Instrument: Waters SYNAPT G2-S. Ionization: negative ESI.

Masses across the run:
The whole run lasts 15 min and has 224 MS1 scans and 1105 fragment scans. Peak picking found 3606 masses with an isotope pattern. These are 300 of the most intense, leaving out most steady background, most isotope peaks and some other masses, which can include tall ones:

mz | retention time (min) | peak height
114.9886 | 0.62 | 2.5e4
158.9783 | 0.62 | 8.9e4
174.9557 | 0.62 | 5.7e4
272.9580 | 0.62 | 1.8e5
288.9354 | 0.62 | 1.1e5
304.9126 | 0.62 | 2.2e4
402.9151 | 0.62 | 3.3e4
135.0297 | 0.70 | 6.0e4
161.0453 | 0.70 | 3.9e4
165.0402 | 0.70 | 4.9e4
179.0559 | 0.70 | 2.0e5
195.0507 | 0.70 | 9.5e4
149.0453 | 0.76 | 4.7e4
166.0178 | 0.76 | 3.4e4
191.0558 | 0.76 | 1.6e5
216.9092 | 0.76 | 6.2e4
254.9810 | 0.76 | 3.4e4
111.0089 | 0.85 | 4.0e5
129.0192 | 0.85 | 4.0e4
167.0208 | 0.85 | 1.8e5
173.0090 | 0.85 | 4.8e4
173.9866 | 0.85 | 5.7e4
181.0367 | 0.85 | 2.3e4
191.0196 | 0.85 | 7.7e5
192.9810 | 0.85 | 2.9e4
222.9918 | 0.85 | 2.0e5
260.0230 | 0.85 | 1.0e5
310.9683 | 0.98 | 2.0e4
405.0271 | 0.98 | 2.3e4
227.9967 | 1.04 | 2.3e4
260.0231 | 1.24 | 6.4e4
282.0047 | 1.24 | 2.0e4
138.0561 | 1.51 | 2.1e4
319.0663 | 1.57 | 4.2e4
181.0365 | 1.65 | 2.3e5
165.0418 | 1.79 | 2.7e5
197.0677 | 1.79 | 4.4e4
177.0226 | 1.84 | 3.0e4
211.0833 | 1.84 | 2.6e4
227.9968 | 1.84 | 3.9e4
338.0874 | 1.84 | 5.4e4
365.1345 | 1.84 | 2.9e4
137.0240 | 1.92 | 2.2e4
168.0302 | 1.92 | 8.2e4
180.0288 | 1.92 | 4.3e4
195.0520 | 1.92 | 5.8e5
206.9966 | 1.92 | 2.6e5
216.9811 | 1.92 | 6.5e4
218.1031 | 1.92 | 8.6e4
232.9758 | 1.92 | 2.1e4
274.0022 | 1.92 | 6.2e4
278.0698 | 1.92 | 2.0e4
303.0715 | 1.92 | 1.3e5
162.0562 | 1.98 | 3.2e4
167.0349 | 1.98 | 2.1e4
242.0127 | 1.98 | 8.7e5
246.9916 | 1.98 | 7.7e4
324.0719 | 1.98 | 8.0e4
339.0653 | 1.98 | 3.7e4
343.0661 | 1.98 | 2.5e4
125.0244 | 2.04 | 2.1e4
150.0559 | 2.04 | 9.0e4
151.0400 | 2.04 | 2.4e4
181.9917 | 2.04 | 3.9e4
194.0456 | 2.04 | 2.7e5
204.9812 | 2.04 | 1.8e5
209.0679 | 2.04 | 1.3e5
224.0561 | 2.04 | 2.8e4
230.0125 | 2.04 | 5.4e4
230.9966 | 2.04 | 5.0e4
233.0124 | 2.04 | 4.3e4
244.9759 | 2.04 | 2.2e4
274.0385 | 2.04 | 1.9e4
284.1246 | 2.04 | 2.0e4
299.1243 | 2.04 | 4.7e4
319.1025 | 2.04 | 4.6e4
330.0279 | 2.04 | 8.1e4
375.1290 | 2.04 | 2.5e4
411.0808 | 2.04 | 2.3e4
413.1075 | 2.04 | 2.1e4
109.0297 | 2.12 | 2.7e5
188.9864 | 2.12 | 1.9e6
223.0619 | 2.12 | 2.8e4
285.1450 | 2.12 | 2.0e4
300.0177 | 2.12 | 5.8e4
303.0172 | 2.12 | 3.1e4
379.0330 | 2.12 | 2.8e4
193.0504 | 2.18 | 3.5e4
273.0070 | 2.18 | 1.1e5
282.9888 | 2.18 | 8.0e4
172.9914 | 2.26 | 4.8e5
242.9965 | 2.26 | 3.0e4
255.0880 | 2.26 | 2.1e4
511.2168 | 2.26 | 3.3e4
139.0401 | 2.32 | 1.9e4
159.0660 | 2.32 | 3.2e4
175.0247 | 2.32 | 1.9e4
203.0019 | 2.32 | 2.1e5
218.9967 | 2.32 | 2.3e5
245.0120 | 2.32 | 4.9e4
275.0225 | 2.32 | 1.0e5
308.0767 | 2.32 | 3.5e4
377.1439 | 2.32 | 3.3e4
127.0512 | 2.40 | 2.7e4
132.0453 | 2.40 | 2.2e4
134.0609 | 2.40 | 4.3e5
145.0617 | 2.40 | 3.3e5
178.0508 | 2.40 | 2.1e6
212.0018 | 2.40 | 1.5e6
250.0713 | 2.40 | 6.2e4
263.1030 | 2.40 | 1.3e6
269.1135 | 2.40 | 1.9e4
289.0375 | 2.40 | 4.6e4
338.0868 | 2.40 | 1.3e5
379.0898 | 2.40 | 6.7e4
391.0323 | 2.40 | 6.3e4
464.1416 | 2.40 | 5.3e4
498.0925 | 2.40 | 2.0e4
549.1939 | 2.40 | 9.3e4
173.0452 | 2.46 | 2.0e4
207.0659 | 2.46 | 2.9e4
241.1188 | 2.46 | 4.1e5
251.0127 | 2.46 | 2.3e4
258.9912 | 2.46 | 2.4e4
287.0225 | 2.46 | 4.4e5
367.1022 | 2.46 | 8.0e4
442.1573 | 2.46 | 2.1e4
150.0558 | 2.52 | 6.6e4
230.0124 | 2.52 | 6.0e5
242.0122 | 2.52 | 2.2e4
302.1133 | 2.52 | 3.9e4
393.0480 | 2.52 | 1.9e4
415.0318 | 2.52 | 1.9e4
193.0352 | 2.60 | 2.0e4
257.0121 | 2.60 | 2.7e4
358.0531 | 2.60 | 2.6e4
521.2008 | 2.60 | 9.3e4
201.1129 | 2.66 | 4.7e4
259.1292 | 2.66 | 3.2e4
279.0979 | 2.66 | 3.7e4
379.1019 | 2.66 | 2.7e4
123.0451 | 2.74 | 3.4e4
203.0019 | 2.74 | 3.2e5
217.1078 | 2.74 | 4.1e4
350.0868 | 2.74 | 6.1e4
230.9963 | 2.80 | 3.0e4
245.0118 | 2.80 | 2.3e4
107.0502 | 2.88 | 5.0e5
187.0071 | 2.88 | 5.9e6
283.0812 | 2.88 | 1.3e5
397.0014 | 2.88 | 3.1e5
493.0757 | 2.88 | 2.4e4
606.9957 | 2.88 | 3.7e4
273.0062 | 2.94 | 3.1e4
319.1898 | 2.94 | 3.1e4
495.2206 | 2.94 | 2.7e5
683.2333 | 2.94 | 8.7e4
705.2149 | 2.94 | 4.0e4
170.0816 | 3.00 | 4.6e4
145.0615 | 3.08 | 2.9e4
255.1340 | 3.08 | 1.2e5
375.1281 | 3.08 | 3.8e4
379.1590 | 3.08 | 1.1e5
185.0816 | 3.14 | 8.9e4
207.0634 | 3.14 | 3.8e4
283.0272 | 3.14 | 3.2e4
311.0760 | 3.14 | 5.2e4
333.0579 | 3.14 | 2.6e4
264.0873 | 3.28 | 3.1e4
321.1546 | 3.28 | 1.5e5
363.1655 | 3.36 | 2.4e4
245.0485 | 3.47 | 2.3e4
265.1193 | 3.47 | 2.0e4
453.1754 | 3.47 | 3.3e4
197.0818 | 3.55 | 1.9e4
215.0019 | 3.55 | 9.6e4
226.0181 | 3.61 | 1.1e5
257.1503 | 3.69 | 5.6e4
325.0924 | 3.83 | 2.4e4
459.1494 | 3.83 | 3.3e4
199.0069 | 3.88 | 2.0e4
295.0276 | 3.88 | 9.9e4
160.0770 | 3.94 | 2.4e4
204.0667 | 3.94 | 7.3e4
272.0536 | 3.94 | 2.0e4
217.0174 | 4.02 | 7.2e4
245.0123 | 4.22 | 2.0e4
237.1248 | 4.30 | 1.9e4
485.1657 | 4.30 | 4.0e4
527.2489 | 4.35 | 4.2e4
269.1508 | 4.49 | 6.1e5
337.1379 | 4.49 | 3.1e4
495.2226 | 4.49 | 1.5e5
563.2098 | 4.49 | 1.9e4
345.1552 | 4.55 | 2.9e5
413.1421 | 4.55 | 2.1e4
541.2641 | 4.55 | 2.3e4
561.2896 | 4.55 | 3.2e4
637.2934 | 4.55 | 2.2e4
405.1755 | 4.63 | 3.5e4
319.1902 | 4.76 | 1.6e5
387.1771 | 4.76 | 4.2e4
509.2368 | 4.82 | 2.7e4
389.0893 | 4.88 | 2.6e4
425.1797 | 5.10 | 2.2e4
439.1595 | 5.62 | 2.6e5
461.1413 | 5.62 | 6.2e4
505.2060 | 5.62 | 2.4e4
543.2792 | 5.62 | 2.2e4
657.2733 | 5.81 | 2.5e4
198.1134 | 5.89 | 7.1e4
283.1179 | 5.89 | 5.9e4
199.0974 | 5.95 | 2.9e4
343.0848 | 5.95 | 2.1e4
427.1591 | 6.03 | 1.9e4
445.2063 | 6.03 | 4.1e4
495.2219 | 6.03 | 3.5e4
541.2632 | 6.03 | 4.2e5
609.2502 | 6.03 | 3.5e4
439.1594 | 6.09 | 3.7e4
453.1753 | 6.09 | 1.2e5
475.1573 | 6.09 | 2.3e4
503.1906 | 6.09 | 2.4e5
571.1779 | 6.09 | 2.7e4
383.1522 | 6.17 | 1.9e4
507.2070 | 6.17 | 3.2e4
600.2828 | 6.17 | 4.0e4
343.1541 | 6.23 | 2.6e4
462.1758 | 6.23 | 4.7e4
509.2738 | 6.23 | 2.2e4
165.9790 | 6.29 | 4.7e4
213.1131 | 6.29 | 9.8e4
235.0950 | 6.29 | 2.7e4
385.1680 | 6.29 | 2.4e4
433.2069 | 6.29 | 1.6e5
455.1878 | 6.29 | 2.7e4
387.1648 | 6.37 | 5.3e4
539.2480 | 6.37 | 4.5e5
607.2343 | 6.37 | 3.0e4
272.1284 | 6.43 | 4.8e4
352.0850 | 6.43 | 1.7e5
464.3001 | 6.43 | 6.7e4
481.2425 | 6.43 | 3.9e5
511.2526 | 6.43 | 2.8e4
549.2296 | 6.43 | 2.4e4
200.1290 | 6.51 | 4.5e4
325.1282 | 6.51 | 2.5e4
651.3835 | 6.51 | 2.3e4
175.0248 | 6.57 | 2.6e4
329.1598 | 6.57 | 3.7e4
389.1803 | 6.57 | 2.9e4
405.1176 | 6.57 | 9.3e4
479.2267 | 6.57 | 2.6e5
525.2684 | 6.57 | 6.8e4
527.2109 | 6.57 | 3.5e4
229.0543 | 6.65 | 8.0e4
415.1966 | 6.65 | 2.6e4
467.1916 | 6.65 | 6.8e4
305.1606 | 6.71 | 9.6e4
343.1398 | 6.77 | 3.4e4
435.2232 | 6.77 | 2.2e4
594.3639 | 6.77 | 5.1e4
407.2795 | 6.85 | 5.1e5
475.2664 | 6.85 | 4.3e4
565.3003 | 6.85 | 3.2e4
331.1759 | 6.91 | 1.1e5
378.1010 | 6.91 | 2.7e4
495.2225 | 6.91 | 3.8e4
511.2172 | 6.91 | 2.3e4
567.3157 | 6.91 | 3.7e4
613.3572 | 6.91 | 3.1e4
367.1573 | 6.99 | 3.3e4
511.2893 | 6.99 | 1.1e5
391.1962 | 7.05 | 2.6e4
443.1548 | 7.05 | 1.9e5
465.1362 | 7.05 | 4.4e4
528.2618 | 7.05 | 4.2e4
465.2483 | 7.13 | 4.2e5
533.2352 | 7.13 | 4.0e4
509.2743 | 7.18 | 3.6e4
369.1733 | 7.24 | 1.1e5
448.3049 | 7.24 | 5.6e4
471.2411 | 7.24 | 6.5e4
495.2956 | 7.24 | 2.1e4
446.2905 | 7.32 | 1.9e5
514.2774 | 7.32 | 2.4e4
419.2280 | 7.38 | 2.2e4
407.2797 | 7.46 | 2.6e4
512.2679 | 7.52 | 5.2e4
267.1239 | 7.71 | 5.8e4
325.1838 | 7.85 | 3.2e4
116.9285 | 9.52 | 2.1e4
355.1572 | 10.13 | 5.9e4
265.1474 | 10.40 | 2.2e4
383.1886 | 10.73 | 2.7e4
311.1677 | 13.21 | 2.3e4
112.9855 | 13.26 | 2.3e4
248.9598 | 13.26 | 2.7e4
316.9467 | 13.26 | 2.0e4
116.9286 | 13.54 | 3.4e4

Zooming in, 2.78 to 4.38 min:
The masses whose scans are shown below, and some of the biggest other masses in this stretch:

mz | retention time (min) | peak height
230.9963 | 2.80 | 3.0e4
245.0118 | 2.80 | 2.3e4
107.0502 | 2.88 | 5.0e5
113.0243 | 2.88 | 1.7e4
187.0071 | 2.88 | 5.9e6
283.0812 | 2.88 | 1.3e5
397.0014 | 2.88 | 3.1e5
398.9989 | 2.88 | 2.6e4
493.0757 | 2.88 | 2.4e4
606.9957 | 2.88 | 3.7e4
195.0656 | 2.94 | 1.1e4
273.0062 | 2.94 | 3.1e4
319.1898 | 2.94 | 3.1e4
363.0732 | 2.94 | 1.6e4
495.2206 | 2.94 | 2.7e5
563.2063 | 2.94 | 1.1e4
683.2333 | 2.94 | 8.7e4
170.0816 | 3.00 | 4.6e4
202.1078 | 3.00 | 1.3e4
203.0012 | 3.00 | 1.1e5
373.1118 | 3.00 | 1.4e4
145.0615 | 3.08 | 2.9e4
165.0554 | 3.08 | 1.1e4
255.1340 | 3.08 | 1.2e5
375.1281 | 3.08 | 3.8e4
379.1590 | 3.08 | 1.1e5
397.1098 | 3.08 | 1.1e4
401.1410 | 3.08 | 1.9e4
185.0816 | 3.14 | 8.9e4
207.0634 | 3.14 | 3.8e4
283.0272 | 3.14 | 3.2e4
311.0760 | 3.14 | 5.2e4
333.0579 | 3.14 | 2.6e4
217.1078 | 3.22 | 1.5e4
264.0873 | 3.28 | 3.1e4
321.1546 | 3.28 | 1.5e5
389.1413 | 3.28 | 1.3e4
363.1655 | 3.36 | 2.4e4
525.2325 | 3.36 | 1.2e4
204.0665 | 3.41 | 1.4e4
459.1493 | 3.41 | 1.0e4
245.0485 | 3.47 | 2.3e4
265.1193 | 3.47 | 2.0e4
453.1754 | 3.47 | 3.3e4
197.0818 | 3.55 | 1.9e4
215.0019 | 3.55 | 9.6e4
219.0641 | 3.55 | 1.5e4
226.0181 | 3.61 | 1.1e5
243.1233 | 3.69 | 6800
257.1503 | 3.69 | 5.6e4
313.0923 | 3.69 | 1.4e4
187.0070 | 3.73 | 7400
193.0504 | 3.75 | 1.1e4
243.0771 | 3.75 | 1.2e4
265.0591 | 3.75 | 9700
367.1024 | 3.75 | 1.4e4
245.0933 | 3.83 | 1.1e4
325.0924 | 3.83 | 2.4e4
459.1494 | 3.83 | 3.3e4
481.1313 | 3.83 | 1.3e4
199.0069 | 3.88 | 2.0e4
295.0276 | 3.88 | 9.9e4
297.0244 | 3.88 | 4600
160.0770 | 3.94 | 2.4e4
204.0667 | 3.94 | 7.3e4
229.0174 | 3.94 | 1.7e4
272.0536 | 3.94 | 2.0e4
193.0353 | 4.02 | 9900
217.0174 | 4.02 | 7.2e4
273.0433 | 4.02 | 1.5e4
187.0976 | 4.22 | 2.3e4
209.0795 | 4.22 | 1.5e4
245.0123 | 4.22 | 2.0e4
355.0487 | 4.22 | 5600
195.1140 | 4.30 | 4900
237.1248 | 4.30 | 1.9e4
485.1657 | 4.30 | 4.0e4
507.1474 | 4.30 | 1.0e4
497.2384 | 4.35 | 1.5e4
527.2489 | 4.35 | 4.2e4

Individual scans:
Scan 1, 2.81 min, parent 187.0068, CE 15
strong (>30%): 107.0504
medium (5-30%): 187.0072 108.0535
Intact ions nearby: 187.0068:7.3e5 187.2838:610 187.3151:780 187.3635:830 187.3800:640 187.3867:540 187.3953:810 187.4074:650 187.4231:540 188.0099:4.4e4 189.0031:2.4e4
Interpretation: The ion is C7H7O4S-. Confidence 1.00.
Peak formulas, by exact mass: 107.0504: C7H7O- (SO3 lost); 187.0072: C7H7O4S- precursor

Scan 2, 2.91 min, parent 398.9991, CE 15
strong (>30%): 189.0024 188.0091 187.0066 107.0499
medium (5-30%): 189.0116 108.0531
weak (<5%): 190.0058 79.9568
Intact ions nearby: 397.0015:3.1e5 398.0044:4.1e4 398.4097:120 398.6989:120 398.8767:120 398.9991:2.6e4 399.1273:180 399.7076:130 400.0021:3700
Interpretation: Candidate ion formulas, none certain: C10H11N2O13S- 0.19.

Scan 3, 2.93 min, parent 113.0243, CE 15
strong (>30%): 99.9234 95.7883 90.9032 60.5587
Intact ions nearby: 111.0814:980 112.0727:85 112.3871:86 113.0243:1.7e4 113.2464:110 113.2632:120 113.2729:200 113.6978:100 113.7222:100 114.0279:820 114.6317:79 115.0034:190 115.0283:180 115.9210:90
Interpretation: Tentative composition C5H5O3-. A better scan would help confirm this. Some main peaks are unassigned, so the spectrum may be mixed.

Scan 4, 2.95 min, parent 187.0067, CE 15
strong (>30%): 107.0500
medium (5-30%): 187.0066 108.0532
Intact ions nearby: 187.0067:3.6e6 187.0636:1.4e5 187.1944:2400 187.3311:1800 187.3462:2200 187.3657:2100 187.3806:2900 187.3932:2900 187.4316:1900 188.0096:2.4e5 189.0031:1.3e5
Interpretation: The ion is C7H7O4S-. Confidence 1.00. Likely class: Organic sulfuric acids and derivatives.
Peak formulas, by exact mass: 107.0500: C7H7O- (SO3 lost); 187.0066: C7H7O4S- precursor

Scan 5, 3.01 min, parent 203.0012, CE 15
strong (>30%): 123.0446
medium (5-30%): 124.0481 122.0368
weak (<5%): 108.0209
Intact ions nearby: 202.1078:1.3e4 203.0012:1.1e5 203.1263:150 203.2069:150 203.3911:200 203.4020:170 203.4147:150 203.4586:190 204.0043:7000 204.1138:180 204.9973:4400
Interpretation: Likely formula C7H8O5S ([M-H]-, ion C7H7O5S-). Confidence 0.98. Likely class: Organic sulfuric acids and derivatives.
Peak formulas, by exact mass: 123.0446: C7H7O2- (SO3 lost)
Possible structures for C7H8O5S [M-H]- (probability): 0.26 2-Methoxyphenol sulfate, COc1ccccc1OS(=O)(=O)O; 0.07 3-Methoxyphenol sulfate, COc1cccc(OS(=O)(=O)O)c1; 0.67 something else

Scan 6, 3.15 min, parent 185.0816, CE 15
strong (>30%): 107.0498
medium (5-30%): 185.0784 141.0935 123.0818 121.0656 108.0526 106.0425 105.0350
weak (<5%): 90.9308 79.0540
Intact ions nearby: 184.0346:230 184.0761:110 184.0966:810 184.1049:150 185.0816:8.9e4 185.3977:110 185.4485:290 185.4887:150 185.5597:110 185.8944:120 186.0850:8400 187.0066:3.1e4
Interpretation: Likely formula C9H14O4 ([M-H]-, ion C9H13O4-). Confidence 0.90.
Peak formulas, by exact mass: 79.0540: C6H7-; 105.0350: C7H5O-; 107.0498: C7H7O- (C2H6O3 lost); 121.0656: C8H9O- (CH2O2 + H2O lost); 123.0818: C8H11O- (CH2O3 lost); 141.0935: C8H13O2- (CO2 lost)
Possible structures for C9H14O4 [M-H]- (probability): 0.06 1,1-Cyclopentanediacetic acid, O=C(O)CC1(CC(=O)O)CCCC1; 0.04 2-[3-(carboxymethyl)cyclopentyl]acetic acid, O=C(O)CC1CCC(CC(=O)O)C1; 0.90 something else

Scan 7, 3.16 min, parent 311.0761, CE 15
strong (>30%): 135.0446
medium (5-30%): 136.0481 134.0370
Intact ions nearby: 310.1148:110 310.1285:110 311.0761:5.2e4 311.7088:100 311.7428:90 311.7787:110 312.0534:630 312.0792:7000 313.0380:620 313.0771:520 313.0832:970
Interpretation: Likely formula C14H16O8 ([M-H]-, ion C14H15O8-). Confidence 0.98. Likely class: Organooxygen compounds.
Peak formulas, by exact mass: 135.0446: C8H7O2-
Possible structures for C14H16O8 [M-H]- (probability): 0.23 C=Cc1ccc(OC2OC(C(=O)O)C(O)C(O)C2O)c(O)c1; 0.03 C=Cc1ccc(O)c(OC2OC(C(=O)O)C(O)C(O)C2O)c1 (in silico); 0.74 something else

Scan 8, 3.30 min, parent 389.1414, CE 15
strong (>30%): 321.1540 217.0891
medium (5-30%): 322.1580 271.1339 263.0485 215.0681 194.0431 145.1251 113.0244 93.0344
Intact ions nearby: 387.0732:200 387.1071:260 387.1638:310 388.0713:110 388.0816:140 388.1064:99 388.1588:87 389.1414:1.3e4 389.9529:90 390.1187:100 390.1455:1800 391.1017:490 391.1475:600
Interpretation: Tentative composition C15H26NaO10-. This ion alone may not settle the call. Confidence 0.76.
Peak formulas, by exact mass: 93.0344: C6H5O-; 113.0244: C5H5O3-; 217.0891: C13H13O3-

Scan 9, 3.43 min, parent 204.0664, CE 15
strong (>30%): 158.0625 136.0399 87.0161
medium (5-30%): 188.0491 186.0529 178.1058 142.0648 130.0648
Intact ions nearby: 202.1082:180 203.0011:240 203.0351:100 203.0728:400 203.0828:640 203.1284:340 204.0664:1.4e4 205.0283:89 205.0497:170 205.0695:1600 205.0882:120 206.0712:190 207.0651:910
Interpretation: The ion is C11H10NO3-. Confidence 1.00. Likely class: Indoles and derivatives.
Peak formulas, by exact mass: 136.0399: C7H6NO2- (C4H4O lost); 158.0625: C10H8NO- (CH2O2 lost)

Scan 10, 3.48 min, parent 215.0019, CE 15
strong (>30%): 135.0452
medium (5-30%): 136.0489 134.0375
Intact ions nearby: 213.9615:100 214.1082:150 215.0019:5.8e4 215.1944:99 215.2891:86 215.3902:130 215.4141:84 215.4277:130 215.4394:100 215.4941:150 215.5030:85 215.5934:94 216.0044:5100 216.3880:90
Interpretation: Likely formula C8H8O5S ([M-H]-, ion C8H7O5S-). Confidence 1.00.
Peak formulas, by exact mass: 135.0452: C8H7O2- (SO3 lost)
Possible structures for C8H8O5S [M-H]- (probability): 0.21 (5-ethenyl-2-hydroxyphenyl)oxidanesulfonic acid, C=Cc1ccc(O)c(OS(=O)(=O)O)c1; 0.05 (4-ethenyl-2-hydroxyphenyl) hydrogen sulfate, C=Cc1ccc(OS(=O)(=O)O)c(O)c1 (in silico); 0.74 something else

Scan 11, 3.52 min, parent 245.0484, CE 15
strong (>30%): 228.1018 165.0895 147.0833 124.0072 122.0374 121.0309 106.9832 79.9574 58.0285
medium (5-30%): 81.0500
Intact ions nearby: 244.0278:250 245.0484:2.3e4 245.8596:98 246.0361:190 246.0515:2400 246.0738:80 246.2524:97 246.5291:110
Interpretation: Likely formula C10H14O5S ([M-H]-, ion C10H13O5S-). Some main peaks are unassigned, so the spectrum may be mixed.

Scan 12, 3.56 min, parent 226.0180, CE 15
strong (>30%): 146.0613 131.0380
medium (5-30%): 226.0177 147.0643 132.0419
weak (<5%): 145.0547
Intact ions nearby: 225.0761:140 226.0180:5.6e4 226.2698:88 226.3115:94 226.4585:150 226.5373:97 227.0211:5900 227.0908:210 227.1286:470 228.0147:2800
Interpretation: Likely formula C9H9NO4S ([M-H]-, ion C9H8NO4S-). Confidence 0.78.
Peak formulas, by exact mass: 146.0613: C9H8NO- (SO3 lost); 226.0177: C9H8NO4S- precursor
Possible structures for C9H9NO4S [M-H]- (probability): 0.08 Cn1ccc2cc(OS(=O)(=O)O)ccc21 (in silico); 0.04 Cn1cc(OS(=O)(=O)O)c2ccccc21 (in silico); 0.88 something else

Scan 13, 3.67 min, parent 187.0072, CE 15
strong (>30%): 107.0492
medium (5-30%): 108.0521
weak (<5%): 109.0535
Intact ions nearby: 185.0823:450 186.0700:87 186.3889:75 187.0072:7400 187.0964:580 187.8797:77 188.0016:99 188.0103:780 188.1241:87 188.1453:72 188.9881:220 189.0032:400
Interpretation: Likely formula C7H8O4S ([M-H]-, ion C7H7O4S-). Confidence 0.95.
Peak formulas, by exact mass: 107.0492: C7H7O- (SO3 lost)
Possible structures for C7H8O4S [M-H]- (probability): 0.37 p-Cresol sulfate, Cc1ccc(OS(=O)(=O)O)cc1; 0.03 o-cresol sulfate, Cc1ccccc1OS(=O)(=O)O; 0.60 something else

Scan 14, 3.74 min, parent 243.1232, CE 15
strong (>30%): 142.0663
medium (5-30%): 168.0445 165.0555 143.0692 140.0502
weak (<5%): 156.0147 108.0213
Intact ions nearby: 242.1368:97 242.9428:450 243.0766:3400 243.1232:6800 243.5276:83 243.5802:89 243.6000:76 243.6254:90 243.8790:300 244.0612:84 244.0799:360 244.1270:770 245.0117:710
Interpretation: The ion is C12H19O5-. A better scan would help confirm this. Some main peaks are unassigned, so the spectrum may be mixed.

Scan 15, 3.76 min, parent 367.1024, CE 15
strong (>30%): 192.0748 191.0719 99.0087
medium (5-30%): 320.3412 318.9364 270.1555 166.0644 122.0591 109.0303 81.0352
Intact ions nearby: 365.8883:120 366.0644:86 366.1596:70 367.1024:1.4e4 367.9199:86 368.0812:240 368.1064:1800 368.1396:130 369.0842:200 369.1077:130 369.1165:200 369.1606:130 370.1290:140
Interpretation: Tentative composition C17H19O9-.

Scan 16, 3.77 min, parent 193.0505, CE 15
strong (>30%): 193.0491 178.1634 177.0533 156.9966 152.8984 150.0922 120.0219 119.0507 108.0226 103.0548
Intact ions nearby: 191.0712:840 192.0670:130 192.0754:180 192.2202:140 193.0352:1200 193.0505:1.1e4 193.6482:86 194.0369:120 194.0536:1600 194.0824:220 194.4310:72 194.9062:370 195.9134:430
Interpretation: Tentative composition C10H9O4-.

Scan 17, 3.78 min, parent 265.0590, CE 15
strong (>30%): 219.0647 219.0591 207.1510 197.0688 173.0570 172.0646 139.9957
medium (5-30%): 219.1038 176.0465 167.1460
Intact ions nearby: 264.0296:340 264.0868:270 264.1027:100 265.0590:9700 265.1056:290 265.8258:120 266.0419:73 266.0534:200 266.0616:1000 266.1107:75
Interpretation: The ion is C13H10N2NaO3-. This ion alone may not settle the call. Some main peaks are unassigned, so the spectrum may be mixed.

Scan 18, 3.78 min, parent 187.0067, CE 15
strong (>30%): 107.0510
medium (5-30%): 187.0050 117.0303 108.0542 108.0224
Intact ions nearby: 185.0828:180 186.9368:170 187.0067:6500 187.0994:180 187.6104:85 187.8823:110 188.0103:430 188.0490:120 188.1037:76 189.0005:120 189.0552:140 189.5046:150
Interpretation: Likely formula C7H8O4S ([M-H]-, ion C7H7O4S-). Confidence 0.95.
Peak formulas, by exact mass: 107.0510: C7H7O- (SO3 lost)
Possible structures for C7H8O4S [M-H]- (probability): 0.37 p-Cresol sulfate, Cc1ccc(OS(=O)(=O)O)cc1; 0.06 o-cresol sulfate, Cc1ccccc1OS(=O)(=O)O; 0.05 oxepin-3-yl methanesulfonate, CS(=O)(=O)OC1=COC=CC=C1; 0.52 something else

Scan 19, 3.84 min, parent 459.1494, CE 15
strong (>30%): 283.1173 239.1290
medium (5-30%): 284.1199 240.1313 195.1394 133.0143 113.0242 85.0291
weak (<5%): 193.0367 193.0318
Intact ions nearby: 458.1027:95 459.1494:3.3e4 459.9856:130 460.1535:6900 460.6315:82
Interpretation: Tentative composition C20H27O12-. A better scan would help confirm this. Confidence 0.77.
Peak formulas, by exact mass: 85.0291: C4H5O2-; 113.0242: C5H5O3-; 133.0143: C4H5O5-; 193.0367: C6H9O7-; 195.1394: C12H19O2-; 239.1290: C13H19O4-; 283.1173: C14H19O6-

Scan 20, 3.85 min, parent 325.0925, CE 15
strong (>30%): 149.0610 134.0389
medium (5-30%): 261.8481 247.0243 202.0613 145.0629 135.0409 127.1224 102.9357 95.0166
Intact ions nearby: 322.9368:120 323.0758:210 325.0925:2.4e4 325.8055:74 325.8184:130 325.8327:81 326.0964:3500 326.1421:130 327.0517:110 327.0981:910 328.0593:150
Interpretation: Tentative composition C15H17O8-. Confidence 0.62.
Peak formulas, by exact mass: 149.0610: C9H9O2-; 247.0243: C12H7O6-

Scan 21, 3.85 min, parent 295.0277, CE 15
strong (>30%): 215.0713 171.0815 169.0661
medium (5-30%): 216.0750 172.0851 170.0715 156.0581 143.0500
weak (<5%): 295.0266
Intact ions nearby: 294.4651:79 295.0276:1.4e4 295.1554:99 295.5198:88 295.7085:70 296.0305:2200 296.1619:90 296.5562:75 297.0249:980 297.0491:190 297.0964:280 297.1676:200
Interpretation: [M-H]- of C13H12O6S; best candidate, uncertain: Desmethylnaproxen-6-O-sulfate, CC(C(=O)O)c1ccc2cc(OS(=O)(=O)O)ccc2c1. Confidence 0.50. Likely class: Naphthalenes.
Peak formulas, by exact mass: 143.0500: C10H7O-; 169.0661: C12H9O-; 171.0815: C12H11O-; 215.0713: C13H11O3- (SO3 lost); 295.0266: C13H11O6S- precursor
Possible structures for C13H12O6S [M-H]- (probability): 0.50 Desmethylnaproxen-6-O-sulfate, CC(C(=O)O)c1ccc2cc(OS(=O)(=O)O)ccc2c1; 0.50 something else

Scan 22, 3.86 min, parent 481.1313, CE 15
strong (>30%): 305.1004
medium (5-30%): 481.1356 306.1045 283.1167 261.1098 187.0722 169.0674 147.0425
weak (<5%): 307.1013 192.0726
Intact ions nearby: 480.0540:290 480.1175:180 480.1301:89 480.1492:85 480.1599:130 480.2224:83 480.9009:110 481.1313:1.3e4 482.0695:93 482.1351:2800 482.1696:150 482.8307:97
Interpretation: Tentative composition C20H26NaO12-. This ion alone may not settle the call. Confidence 0.77.
Peak formulas, by exact mass: 147.0425: C7H8NaO2-; 169.0674: C12H9O-; 261.1098: C13H18NaO4-; 305.1004: C14H18NaO6-; 481.1356: C20H26NaO12- precursor

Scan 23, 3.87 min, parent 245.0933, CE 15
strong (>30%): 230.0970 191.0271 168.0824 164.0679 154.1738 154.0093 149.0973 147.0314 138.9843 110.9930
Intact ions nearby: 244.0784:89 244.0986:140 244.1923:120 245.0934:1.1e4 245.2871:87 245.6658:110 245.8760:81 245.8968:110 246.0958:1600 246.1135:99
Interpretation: Tentative composition C13H13N2O3-. A better scan would help confirm this. Some main peaks are unassigned, so the spectrum may be mixed.

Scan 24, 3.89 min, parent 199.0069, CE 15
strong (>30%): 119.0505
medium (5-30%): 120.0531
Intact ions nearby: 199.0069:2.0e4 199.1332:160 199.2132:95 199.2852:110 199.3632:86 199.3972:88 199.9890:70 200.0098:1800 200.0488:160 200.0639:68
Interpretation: Likely formula C8H8O4S ([M-H]-, ion C8H7O4S-). Confidence 0.80.
Peak formulas, by exact mass: 119.0505: C8H7O- (SO3 lost)
Possible structures for C8H8O4S [M-H]- (probability): 0.21 4-vinylphenol sulfate, C=Cc1ccc(OS(=O)(=O)O)cc1; 0.79 something else

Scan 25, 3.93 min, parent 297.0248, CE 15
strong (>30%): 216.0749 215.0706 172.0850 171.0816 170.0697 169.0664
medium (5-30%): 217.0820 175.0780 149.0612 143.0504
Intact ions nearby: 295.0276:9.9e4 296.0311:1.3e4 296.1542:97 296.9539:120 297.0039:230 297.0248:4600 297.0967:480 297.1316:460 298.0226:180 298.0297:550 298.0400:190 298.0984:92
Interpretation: Tentative composition C13H11O6S-. What was isolated is the M+2 isotope of that ion.

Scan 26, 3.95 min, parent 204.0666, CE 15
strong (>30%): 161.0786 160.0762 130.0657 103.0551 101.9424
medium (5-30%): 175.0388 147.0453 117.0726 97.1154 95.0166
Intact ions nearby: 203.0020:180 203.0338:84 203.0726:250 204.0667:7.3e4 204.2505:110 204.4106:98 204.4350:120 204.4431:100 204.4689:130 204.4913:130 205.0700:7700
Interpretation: The ion is C11H10NO3-. Confidence 0.98.
Peak formulas, by exact mass: 103.0551: C8H7-; 130.0657: C9H8N- (C2H2O3 lost); 147.0453: C9H7O2- (C2H3NO lost); 160.0762: C10H10NO- (CO2 lost); 175.0388: C10H7O3- (CH3N lost)

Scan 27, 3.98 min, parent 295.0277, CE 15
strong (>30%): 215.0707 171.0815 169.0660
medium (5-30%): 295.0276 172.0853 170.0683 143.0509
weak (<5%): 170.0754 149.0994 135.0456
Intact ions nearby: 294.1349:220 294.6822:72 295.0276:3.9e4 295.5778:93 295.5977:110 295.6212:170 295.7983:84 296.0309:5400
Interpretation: Likely formula C13H12O6S ([M-H]-, ion C13H11O6S-). Confidence 0.98. Likely class: Naphthalenes.
Peak formulas, by exact mass: 135.0456: C8H7O2-; 143.0509: C10H7O-; 169.0660: C12H9O-; 171.0815: C12H11O-; 215.0707: C13H11O3- (SO3 lost); 295.0276: C13H11O6S- precursor
Possible structures for C13H12O6S [M-H]- (probability): 0.50 Desmethylnaproxen-6-O-sulfate, CC(C(=O)O)c1ccc2cc(OS(=O)(=O)O)ccc2c1; 0.50 something else

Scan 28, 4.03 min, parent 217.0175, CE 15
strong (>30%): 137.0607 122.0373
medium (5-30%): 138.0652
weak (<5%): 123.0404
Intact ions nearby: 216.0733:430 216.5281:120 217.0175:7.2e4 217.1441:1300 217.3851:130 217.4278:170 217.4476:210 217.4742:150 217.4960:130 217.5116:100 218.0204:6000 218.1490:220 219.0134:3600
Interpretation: Likely formula C8H10O5S ([M-H]-, ion C8H9O5S-). Confidence 0.99. Likely class: Organic sulfuric acids and derivatives.
Peak formulas, by exact mass: 137.0607: C8H9O2- (SO3 lost)
Possible structures for C8H10O5S [M-H]- (probability): 0.18 (5-ethyl-2-hydroxyphenyl)oxidanesulfonic acid, CCc1ccc(O)c(OS(=O)(=O)O)c1; 0.06 2-methoxy-4-methylphenol sulfate, COc1cc(C)ccc1OS(=O)(=O)O; 0.04 (4-ethyl-2-hydroxyphenyl) hydrogen sulfate, CCc1ccc(OS(=O)(=O)O)c(O)c1 (in silico); 0.72 something else

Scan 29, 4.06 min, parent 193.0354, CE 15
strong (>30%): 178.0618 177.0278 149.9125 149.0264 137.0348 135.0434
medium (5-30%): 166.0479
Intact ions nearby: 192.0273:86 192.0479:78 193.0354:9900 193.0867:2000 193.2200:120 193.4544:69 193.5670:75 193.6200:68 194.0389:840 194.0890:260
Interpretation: Tentative composition C6H9O7-. A better scan would help confirm this. Some main peaks are unassigned, so the spectrum may be mixed.

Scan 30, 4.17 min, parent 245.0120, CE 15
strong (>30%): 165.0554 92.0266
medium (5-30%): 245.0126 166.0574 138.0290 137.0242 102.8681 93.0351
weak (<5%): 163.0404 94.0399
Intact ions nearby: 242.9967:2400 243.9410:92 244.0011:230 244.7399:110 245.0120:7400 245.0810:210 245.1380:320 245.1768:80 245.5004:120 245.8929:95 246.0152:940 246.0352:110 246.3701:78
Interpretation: [M-H]- of C9H10O6S; best candidate, uncertain: ethyl 4-hydroxybenzoate sulfate, CCOC(=O)c1ccc(OS(=O)(=O)O)cc1. Confidence 0.70. Likely class: Benzene and substituted derivatives. A better scan would help confirm this.
Peak formulas, by exact mass: 93.0351: C6H5O-; 137.0242: C7H5O3-; 163.0404: C9H7O3- (H2O3S lost); 165.0554: C9H9O3- (SO3 lost); 245.0126: C9H9O6S- precursor
Possible structures for C9H10O6S [M-H]- (probability): 0.70 ethyl 4-hydroxybenzoate sulfate, CCOC(=O)c1ccc(OS(=O)(=O)O)cc1; 0.30 something else

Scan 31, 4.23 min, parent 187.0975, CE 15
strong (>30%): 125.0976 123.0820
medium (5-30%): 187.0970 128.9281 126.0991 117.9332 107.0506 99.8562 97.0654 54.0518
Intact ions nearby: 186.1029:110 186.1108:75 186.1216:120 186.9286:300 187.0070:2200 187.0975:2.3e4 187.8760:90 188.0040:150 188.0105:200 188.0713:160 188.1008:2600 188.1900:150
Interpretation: Likely formula C9H16O4 ([M-H]-, ion C9H15O4-). Confidence 0.96. Likely class: Fatty Acyls.
Peak formulas, by exact mass: 97.0654: C6H9O- (C3H6O3 lost); 107.0506: C7H7O-; 123.0820: C8H11O- (CH2O2 + H2O lost); 125.0976: C8H13O- (CH2O3 lost); 187.0970: C9H15O4- precursor
Possible structures for C9H16O4 [M-H]- (probability): 0.13 Azelaic acid, O=C(O)CCCCCCCC(=O)O; 0.03 4,4-Dimethylheptanedioic acid, CC(C)(CCC(=O)O)CCC(=O)O; 0.84 something else

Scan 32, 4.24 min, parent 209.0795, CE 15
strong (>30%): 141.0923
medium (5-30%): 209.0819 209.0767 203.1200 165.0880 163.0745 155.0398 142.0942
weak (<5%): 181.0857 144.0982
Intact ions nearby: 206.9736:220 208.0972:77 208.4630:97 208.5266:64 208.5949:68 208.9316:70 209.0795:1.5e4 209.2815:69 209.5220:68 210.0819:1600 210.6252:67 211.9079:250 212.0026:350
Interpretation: Appears at about the same time as scan 31, and the two masses fit one molecule, C9H16O4, as [M-H]- there and [M+Na-2H]- here. The ion is then C9H14NaO4-.
Peak formulas, by exact mass: 141.0923: C8H13O2- (CHNaO2 lost); 163.0745: C8H12NaO2- (CH2O2 lost); 181.0857: C8H14NaO3- (CO lost); 209.0819: C9H14NaO4- precursor

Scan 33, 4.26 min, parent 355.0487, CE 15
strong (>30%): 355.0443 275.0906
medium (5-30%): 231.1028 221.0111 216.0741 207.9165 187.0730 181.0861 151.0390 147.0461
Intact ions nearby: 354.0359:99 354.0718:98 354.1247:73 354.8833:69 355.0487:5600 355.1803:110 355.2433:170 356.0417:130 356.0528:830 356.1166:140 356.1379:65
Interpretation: Precursor loses SO3 to 275.0906.

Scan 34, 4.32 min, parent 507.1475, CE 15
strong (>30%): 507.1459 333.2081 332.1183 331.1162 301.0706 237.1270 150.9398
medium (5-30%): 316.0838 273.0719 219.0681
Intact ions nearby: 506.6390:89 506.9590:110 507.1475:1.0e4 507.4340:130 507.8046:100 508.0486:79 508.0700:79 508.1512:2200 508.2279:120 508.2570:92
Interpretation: Likely formula C22H30O12 ([M+Na-2H]-, ion C22H28NaO12-). This ion alone may not settle the call. Confidence 0.75.
Peak formulas, by exact mass: 219.0681: C12H11O4-; 331.1162: C16H20NaO6-; 507.1459: C22H28NaO12- precursor

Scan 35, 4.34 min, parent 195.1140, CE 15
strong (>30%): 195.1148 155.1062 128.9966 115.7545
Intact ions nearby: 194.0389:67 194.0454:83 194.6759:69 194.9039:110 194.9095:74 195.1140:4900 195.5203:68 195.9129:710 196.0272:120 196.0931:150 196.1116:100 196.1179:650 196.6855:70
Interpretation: Tentative composition C10H15N2O2-. A better scan would help confirm this. Some main peaks are unassigned, so the spectrum may be mixed.

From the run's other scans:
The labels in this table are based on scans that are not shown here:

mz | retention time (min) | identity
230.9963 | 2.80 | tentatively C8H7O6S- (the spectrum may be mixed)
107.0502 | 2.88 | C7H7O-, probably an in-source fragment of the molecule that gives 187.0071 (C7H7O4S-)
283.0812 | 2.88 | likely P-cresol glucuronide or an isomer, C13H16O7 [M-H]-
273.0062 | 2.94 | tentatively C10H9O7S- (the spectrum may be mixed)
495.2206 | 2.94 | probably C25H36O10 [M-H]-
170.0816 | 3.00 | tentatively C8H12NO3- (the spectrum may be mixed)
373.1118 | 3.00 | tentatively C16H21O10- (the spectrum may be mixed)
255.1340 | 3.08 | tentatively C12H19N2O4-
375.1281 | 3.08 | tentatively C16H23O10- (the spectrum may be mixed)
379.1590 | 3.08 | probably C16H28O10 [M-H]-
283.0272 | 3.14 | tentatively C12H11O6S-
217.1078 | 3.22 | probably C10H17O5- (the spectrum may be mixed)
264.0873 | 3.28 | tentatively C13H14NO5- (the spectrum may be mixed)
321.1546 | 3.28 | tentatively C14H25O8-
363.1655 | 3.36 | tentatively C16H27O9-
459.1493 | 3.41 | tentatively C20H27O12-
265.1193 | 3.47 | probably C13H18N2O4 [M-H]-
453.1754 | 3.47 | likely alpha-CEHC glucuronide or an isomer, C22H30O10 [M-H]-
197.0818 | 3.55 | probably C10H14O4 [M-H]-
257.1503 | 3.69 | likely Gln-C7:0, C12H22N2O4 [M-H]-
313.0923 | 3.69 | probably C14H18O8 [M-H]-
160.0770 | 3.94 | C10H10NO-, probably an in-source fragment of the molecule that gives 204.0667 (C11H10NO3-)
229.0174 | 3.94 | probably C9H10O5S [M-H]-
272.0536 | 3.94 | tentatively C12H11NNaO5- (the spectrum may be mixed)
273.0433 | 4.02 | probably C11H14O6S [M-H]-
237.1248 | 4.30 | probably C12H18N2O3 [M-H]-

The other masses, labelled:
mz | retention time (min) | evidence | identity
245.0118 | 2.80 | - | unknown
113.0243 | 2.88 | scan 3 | tentatively C5H5O3- (the spectrum may be mixed)
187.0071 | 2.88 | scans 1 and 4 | C7H7O4S-
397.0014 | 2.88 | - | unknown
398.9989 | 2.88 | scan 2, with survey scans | probably an isotope peak of 397.0014
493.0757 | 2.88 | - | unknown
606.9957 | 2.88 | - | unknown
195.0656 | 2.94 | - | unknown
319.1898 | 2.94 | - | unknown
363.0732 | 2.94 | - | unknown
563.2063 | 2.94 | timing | probably [M-H+HCOONa]- of the molecule that gives 495.2206 (C25H36O10)
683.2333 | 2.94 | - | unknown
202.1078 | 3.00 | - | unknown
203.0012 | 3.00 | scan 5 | probably C7H8O5S [M-H]-
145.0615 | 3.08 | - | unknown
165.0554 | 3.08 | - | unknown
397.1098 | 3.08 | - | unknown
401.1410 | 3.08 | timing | probably [M+Na-2H]- of the molecule that gives 379.1590 (C16H28O10)
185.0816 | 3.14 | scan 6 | probably C9H14O4 [M-H]-
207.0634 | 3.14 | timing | probably [M+Na-2H]- of the molecule that gives 185.0816 (C9H14O4)
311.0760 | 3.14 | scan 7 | probably C14H16O8 [M-H]-
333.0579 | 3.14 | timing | probably [M+Na-2H]- of the molecule that gives 311.0760 (C14H16O8)
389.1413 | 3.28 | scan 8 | tentatively C15H26NaO10-
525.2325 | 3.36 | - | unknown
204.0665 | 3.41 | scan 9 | C11H10NO3-
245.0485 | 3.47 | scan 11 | probably C10H14O5S [M-H]- (the spectrum may be mixed)
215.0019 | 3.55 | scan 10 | probably C8H8O5S [M-H]-
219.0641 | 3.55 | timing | probably [M+Na-2H]- of the molecule that gives 197.0818 (C10H14O4)
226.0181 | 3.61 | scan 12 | probably C9H9NO4S [M-H]-
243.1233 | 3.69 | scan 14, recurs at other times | probably C12H19O5- (the spectrum may be mixed) (perhaps background, or a peak's tail)
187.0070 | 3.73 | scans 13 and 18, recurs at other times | probably C7H8O4S [M-H]- (perhaps background, or a peak's tail)
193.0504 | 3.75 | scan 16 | tentatively C10H9O4-
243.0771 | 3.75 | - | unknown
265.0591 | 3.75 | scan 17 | probably C13H10N2NaO3- (the spectrum may be mixed)
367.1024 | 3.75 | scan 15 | tentatively C17H19O9-
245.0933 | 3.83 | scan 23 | tentatively C13H13N2O3- (the spectrum may be mixed)
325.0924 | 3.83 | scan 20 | tentatively C15H17O8-
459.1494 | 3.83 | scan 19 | tentatively C20H27O12-
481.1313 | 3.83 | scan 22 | tentatively C20H26NaO12-
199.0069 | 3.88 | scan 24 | probably C8H8O4S [M-H]-
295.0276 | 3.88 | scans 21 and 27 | tentatively Desmethylnaproxen-6-O-sulfate, C13H12O6S [M-H]-
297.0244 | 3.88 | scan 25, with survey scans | probably an isotope peak of 295.0276
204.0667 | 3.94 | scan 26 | C11H10NO3-
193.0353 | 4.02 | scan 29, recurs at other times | tentatively C6H9O7- (the spectrum may be mixed) (perhaps background, or a peak's tail)
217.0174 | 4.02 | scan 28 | probably C8H10O5S [M-H]-
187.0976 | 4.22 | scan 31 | probably C9H16O4 [M-H]-
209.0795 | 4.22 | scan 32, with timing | probably [M+Na-2H]- of the molecule that gives 187.0976 (C9H16O4)
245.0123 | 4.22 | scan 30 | tentatively ethyl 4-hydroxybenzoate sulfate, C9H10O6S [M-H]-
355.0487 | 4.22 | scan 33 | unknown
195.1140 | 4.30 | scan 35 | tentatively C10H15N2O2- (the spectrum may be mixed)
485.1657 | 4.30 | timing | probably [M-H]- of the molecule that gives 507.1474 (C22H30O12)
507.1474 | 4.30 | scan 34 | probably C22H30O12 [M+Na-2H]-
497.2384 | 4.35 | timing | probably [2M+Na-2H]- of the molecule that gives 237.1248 (C12H18N2O3)
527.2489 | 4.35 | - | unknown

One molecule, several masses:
- At 2.94 min, 2 masses probably come from one molecule, C25H36O10: 495.2206 [M-H]- and 563.2063 [M-H+HCOONa]-.
- At 3.08 min, 2 masses probably come from one molecule, C16H28O10: 379.1590 [M-H]- and 401.1410 [M+Na-2H]-.
- At 3.14 min, 2 masses probably come from one molecule, C9H14O4: 185.0816 [M-H]- and 207.0634 [M+Na-2H]-.
- At 3.14 min, 2 masses probably come from one molecule, C14H16O8: 311.0760 [M-H]- and 333.0579 [M+Na-2H]-.
- At 3.55 min, 2 masses probably come from one molecule, C10H14O4: 197.0818 [M-H]- and 219.0641 [M+Na-2H]-.
- At 4.22 min, 2 masses probably come from one molecule, C9H16O4: 187.0976 [M-H]- and 209.0795 [M+Na-2H]-.
- At 4.30 min, 2 masses probably come from one molecule, C22H30O12: 507.1474 [M+Na-2H]- and 485.1657 [M-H]-.
- At 4.30 min, 2 masses probably come from one molecule, C12H18N2O3: 237.1248 [M-H]- and 497.2384 [2M+Na-2H]-.